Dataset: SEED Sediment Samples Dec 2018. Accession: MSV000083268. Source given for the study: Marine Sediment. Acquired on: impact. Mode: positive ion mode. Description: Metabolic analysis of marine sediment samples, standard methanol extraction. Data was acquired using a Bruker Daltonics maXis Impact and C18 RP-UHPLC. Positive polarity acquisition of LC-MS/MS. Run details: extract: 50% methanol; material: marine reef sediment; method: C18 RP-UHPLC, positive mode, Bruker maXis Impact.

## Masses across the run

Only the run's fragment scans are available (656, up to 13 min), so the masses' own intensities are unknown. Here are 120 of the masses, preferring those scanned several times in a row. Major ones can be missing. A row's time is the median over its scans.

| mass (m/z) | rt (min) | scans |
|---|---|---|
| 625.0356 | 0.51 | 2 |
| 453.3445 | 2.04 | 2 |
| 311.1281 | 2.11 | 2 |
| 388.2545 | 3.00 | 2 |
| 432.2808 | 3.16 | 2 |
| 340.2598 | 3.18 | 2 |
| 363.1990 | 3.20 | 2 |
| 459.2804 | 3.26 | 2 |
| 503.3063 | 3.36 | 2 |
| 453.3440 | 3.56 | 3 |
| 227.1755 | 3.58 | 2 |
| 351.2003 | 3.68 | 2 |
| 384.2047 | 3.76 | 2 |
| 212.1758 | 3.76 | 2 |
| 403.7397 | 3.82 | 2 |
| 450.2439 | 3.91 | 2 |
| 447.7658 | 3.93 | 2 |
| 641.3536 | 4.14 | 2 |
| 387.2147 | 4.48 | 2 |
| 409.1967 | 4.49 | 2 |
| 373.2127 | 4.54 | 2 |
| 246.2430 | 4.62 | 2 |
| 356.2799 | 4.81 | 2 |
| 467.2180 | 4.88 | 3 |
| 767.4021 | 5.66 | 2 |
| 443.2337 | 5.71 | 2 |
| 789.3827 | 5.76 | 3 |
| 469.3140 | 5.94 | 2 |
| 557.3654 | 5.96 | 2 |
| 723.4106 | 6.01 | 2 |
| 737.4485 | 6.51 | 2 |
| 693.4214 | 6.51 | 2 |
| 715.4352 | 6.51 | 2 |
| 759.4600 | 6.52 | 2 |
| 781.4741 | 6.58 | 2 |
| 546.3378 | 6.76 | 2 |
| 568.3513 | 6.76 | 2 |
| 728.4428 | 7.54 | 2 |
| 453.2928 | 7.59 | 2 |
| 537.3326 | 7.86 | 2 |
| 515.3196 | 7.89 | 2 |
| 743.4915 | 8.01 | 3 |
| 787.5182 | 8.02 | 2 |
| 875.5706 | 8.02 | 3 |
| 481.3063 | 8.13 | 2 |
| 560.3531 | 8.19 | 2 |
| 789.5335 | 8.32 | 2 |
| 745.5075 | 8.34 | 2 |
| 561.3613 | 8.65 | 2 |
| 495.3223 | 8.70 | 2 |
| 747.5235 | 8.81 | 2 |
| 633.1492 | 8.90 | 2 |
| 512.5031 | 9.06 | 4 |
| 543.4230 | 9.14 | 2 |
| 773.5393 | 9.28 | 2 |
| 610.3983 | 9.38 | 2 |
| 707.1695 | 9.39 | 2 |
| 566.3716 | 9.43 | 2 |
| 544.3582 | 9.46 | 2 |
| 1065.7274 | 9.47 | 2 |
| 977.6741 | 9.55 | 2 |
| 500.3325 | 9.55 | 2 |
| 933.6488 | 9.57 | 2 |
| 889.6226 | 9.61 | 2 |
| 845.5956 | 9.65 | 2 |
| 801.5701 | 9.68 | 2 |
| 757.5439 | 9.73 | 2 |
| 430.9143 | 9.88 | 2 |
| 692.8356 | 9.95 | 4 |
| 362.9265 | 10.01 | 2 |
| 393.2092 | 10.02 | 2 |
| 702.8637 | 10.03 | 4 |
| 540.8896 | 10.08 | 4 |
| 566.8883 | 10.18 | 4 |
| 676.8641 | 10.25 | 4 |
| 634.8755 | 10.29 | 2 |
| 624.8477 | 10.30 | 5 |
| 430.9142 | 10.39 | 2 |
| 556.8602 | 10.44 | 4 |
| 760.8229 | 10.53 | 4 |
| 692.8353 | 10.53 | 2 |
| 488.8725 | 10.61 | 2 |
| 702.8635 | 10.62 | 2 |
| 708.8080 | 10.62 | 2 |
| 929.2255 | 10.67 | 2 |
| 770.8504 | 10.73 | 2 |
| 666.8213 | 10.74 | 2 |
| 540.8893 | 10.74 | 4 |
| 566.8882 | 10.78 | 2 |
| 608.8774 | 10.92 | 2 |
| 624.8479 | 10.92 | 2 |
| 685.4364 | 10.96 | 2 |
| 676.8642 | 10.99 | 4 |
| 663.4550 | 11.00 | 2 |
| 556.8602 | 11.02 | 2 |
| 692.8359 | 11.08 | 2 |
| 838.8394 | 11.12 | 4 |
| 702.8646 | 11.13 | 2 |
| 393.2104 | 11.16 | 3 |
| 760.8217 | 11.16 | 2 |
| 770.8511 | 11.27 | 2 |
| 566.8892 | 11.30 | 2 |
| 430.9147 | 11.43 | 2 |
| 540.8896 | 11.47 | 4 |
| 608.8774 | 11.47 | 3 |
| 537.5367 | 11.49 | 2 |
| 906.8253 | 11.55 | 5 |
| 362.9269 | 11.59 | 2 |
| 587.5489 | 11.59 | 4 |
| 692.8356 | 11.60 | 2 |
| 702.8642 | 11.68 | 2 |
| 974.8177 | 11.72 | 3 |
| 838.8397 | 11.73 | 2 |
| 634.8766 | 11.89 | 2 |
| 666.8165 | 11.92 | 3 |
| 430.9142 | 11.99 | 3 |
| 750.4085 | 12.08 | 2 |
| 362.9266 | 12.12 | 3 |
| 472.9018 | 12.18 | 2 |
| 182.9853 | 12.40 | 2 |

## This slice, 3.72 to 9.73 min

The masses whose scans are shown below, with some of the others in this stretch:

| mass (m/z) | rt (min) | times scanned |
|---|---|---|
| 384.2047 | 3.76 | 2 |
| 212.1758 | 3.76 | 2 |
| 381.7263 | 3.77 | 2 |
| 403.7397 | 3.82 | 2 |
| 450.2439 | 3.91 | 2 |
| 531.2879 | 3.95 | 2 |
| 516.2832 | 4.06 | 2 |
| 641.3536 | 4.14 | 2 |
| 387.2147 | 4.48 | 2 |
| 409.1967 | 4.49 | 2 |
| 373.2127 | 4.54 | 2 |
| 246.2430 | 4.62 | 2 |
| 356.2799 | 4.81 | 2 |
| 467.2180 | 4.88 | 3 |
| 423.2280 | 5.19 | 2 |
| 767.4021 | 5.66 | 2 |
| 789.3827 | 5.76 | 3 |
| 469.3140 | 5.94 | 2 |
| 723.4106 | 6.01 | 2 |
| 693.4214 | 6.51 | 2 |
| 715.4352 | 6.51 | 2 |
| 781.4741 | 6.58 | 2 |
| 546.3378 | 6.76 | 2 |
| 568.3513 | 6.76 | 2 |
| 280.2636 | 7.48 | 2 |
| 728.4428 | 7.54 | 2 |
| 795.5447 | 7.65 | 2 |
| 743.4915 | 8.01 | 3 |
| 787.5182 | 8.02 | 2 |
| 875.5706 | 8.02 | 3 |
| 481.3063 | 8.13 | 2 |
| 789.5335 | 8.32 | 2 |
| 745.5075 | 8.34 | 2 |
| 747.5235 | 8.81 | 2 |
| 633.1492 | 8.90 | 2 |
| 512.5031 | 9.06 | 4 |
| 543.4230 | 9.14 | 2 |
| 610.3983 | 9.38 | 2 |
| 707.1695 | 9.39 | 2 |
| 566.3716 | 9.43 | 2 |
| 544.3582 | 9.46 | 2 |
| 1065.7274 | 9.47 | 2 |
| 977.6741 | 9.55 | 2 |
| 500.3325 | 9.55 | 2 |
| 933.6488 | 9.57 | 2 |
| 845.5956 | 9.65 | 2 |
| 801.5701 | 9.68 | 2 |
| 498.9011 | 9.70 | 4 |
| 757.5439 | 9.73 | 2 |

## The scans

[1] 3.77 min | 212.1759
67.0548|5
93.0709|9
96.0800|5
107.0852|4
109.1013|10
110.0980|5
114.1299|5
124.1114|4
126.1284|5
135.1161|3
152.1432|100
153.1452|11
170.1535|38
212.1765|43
Likely formula C11H21N3O ([M+H]+, ion C11H22N3O+). Estimated probability 0.76.
Ranked candidates for C11H21N3O [M+H]+:
  6-epi-monanchorin, CCCCCC1OC2CCC1NC(=N)N2 (0.41)
  5-pentyl-9-oxa-2,4-diazabicyclo[4.2.1]non-2-en-3-amine, CCCCCC1N=C(N)NC2CCC1O2 (0.13)
  other (0.46)
Peaks:
  67.0548 C5H7+
  96.0800 C6H10N+
  109.1013 C8H13+
  126.1284 C8H16N+ (C3H6N2O lost)
  152.1432 C10H18N+ (CH4N2O lost)
  170.1535 C10H20NO+ (CH2N2 lost)
  212.1765 C11H22N3O+ (precursor)

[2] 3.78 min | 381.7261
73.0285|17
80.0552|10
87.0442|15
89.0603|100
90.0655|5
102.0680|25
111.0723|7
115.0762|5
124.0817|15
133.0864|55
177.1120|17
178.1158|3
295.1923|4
Small ions: 87.0442 C4H7O2+, 73.0285 C3H5O2+.

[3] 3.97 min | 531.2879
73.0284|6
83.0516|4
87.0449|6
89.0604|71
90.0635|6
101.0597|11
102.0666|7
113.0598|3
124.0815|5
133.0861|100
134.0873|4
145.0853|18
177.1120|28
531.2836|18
Small ions: 145.0853 C7H13O3+, 133.0861 C6H13O3+, 101.0597 C5H9O2+, 73.0284 C3H5O2+.

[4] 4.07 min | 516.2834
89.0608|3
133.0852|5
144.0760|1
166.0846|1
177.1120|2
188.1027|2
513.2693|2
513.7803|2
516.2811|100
Tentative composition C22H46NO10S+. A better scan would help confirm this.

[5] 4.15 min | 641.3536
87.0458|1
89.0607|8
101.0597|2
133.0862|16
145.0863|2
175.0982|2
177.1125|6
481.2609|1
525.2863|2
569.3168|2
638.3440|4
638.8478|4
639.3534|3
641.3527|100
Small ions: 145.0863 C7H13O3+, 133.0862 C6H13O3+, 101.0597 C5H9O2+.

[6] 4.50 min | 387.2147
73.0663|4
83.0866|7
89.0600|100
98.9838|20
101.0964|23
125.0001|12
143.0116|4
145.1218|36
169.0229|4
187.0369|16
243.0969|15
[M+H]+ of C16H35O8P, probably bis[2-(2-butoxyethoxy)ethyl] hydrogen phosphate, CCCCOCCOCCOP(=O)(O)OCCOCCOCCCC. Estimated probability 0.70. Likely class: Organic phosphoric acids and derivatives.
Ranked candidates for C16H35O8P [M+H]+:
  bis[2-(2-butoxyethoxy)ethyl] hydrogen phosphate, CCCCOCCOCCOP(=O)(O)OCCOCCOCCCC (0.70)
  other (0.30)
Peaks:
  89.0600 C4H9O2+
  98.9838 H4O4P+
  101.0964 C6H13O+
  125.0001 C2H6O4P+
  145.1218 C8H17O2+
  187.0369 C4H12O6P+

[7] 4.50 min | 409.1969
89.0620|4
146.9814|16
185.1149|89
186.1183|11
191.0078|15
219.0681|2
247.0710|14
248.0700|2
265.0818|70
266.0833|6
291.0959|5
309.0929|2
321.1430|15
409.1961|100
Appears at about the same time as scan 6, and the two masses fit one molecule, C16H35O8P, as [M+H]+ there and [M+Na]+ here. [M+Na]+ of C16H35O8P; best candidate, uncertain: bis[2-(2-butoxyethoxy)ethyl] hydrogen phosphate, CCCCOCCOCCOP(=O)(O)OCCOCCOCCCC. Estimated probability 0.69. Likely class: Organic phosphoric acids and derivatives.
Ranked candidates for C16H35O8P [M+Na]+:
  bis[2-(2-butoxyethoxy)ethyl] hydrogen phosphate, CCCCOCCOCCOP(=O)(O)OCCOCCOCCCC (0.69)
  other (0.31)
Peaks:
  146.9814 C2H5NaO4P+
  185.1149 C8H18NaO3+
  191.0078 C4H9NaO5P+
  247.0710 C8H17NaO5P+
  265.0818 C8H19NaO6P+
  291.0959 C10H21NaO6P+
  321.1430 C12H27NaO6P+ (C4H8O2 lost)
  409.1961 C16H35NaO8P+ (precursor)

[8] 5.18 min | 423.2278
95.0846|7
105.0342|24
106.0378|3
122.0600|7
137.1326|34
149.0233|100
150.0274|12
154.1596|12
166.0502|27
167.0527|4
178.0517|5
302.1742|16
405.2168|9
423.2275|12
Likely formula C25H30N2O4 ([M+H]+, ion C25H31N2O4+). Estimated probability 0.90. Likely class: Benzene and substituted derivatives.
Peaks:
  95.0846 C7H11+
  105.0342 C7H5O+
  122.0600 C7H8NO+
  137.1326 C10H17+
  149.0233 C8H5O3+
  154.1596 C10H20N+
  166.0502 C8H8NO3+
  302.1742 C18H24NO3+
  405.2168 C25H29N2O3+ (H2O lost)
  423.2275 C25H31N2O4+ (precursor)

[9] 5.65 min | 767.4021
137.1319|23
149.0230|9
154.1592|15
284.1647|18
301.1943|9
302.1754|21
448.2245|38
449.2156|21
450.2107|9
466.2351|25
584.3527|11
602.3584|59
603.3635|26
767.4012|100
Likely formula C44H54N4O8 ([M+H]+, ion C44H55N4O8+). Estimated probability 0.81.
Peaks:
  137.1319 C10H17+
  149.0230 C8H5O3+
  154.1592 C10H20N+
  284.1647 C18H22NO2+
  301.1943 C23H25+
  302.1754 C18H24NO3+
  449.2156 C24H33O8+
  450.2107 C23H32NO8+
  584.3527 C41H46NO2+
  602.3584 C36H48N3O5+
  767.4012 C44H55N4O8+ (precursor)

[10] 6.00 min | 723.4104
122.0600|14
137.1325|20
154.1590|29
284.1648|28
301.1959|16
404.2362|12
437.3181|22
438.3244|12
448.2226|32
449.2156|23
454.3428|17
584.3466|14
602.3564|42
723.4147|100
Likely formula C43H54N4O6 ([M+H]+, ion C43H55N4O6+). Estimated probability 0.75.
Peaks:
  122.0600 C7H8NO+
  137.1325 C10H17+
  154.1590 C10H20N+
  284.1648 C18H22NO2+
  404.2362 C30H30N+
  437.3181 C33H41+
  438.3244 C28H42N2O2+•
  448.2226 C26H30N3O4+
  454.3428 C28H44N3O2+
  584.3466 C36H46N3O4+
  602.3564 C36H48N3O5+
  723.4147 C43H55N4O6+ (precursor)

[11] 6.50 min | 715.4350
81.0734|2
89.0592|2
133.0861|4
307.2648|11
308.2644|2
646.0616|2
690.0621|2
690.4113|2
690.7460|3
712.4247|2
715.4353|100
Small ions: 133.0861 C6H13O3+, 89.0592 C4H9O2+.

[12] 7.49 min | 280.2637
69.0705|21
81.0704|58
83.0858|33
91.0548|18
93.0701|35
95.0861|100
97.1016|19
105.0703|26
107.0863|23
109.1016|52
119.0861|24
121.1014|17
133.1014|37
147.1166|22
Tentatively the lipid FA 18:2 amide (C18H33NO, [M+H]+). Estimated probability 0.55.
Peaks:
  69.0705 C5H9+
  81.0704 C6H9+
  83.0858 C6H11+
  91.0548 C7H7+
  93.0701 C7H9+
  95.0861 C7H11+
  97.1016 C7H13+
  105.0703 C8H9+
  107.0863 C8H11+
  109.1016 C8H13+
  119.0861 C9H11+
  121.1014 C9H13+
  133.1014 C10H13+
  147.1166 C11H15+

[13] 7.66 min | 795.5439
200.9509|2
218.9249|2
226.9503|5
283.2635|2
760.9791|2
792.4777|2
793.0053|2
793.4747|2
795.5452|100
Tentative composition C39H80NaO14+. Another ion of the same compound would help confirm this.

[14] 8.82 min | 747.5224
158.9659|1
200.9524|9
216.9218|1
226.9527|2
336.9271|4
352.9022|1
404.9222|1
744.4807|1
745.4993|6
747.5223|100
Tentative composition C38H76NaO12+. A better scan would help confirm this.

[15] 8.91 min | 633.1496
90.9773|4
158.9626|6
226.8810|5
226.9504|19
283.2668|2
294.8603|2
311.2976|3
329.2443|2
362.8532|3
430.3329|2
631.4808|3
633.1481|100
Tentative composition C33H31Cl2N4O3S+. A better scan would help confirm this.

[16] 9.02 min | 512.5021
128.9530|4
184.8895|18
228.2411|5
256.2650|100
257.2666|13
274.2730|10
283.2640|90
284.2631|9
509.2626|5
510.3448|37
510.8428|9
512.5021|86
Composition C32H66NO3+; not identified further. A better scan would help confirm this.

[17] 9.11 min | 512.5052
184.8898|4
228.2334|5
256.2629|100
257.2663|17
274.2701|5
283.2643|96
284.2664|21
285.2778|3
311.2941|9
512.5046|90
Composition C32H66NO3+; not identified further. A better scan would help confirm this.

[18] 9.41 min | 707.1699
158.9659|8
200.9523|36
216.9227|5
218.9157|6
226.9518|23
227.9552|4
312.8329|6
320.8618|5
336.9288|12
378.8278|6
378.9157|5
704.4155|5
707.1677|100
Likely siloxane background ion. A better scan would help confirm this. Estimated probability 0.93.

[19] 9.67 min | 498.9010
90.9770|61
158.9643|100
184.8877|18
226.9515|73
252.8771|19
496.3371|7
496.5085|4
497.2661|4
Likely salt cluster ion. Estimated probability 0.96.

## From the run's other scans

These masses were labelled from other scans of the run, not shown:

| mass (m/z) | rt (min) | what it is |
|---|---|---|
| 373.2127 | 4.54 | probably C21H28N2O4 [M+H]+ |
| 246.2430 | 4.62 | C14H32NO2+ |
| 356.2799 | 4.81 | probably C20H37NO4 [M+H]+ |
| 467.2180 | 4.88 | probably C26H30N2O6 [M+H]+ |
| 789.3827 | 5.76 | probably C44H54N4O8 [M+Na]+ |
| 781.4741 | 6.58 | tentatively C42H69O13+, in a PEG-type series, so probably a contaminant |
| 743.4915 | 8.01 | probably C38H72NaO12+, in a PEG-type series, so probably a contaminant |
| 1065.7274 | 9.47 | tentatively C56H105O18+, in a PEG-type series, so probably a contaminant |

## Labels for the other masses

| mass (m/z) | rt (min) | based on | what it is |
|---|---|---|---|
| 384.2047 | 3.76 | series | likely an ethoxylated polymer, in a series 44.026 Da apart in neutral mass |
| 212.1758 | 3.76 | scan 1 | probably C11H21N3O [M+H]+ |
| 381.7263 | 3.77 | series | likely an ethoxylated polymer, in a series 44.026 Da apart in neutral mass |
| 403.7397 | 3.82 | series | likely an ethoxylated polymer, in a series 44.026 Da apart in neutral mass |
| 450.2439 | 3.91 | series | likely an ethoxylated polymer, in a series 44.026 Da apart in neutral mass |
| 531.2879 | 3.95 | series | likely an ethoxylated polymer, in a series 44.026 Da apart in neutral mass |
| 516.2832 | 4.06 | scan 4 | tentatively C22H46NO10S+, in a PEG-type series, so probably a contaminant |
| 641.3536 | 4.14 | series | likely an ethoxylated polymer, in a series 44.026 Da apart in neutral mass |
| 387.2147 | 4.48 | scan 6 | likely bis[2-(2-butoxyethoxy)ethyl] hydrogen phosphate, C16H35O8P [M+H]+, usually a lab contaminant |
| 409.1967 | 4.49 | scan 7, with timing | probably [M+Na]+ of the molecule that gives 387.2147 (C16H35O8P), usually a lab contaminant |
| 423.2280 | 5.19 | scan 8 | probably C25H30N2O4 [M+H]+ |
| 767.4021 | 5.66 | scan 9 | probably C44H54N4O8 [M+H]+ |
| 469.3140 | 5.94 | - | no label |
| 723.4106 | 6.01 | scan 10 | probably C43H54N4O6 [M+H]+ |
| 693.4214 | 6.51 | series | likely an ethoxylated polymer, in a series 44.026 Da apart in neutral mass |
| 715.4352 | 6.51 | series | likely an ethoxylated polymer, in a series 44.026 Da apart in neutral mass |
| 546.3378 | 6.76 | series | likely an ethoxylated polymer, in a series 44.026 Da apart in neutral mass |
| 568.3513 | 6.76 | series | likely an ethoxylated polymer, in a series 44.026 Da apart in neutral mass |
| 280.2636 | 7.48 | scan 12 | tentatively FA 18:2 amide, C18H33NO [M+H]+ |
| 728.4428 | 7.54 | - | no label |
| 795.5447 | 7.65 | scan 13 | tentatively C39H80NaO14+ |
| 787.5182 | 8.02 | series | likely an ethoxylated polymer, in a series 44.026 Da apart in neutral mass |
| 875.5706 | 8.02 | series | likely an ethoxylated polymer, in a series 44.026 Da apart in neutral mass |
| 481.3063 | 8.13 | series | likely an ethoxylated polymer, in a series 44.026 Da apart in neutral mass |
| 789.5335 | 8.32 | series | likely an ethoxylated polymer, in a series 44.026 Da apart in neutral mass |
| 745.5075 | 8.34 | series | likely an ethoxylated polymer, in a series 44.026 Da apart in neutral mass |
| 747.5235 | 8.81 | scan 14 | tentatively C38H76NaO12+ |
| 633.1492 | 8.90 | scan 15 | tentatively C33H31Cl2N4O3S+ |
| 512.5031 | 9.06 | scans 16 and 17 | probably C32H66NO3+ |
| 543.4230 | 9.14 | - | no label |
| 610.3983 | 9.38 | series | likely an ethoxylated polymer, in a series 44.026 Da apart in neutral mass |
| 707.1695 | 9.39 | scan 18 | probably a siloxane background ion |
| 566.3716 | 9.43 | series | likely an ethoxylated polymer, in a series 44.026 Da apart in neutral mass |
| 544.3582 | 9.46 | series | likely an ethoxylated polymer, in a series 44.026 Da apart in neutral mass |
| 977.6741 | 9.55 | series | likely an ethoxylated polymer, in a series 44.026 Da apart in neutral mass |
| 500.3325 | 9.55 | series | likely an ethoxylated polymer, in a series 44.026 Da apart in neutral mass |
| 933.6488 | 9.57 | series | likely an ethoxylated polymer, in a series 44.026 Da apart in neutral mass |
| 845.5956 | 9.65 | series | likely an ethoxylated polymer, in a series 44.026 Da apart in neutral mass |
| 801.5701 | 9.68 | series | likely an ethoxylated polymer, in a series 44.026 Da apart in neutral mass |
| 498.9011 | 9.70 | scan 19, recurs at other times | probably a salt cluster ion (perhaps background, or a peak's tail) |
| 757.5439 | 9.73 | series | likely an ethoxylated polymer, in a series 44.026 Da apart in neutral mass |

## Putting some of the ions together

- At 4.48 min, 2 masses probably come from one molecule, likely bis[2-(2-butoxyethoxy)ethyl] hydrogen phosphate (C16H35O8P), usually a lab contaminant: 387.2147 [M+H]+ and 409.1967 [M+Na]+.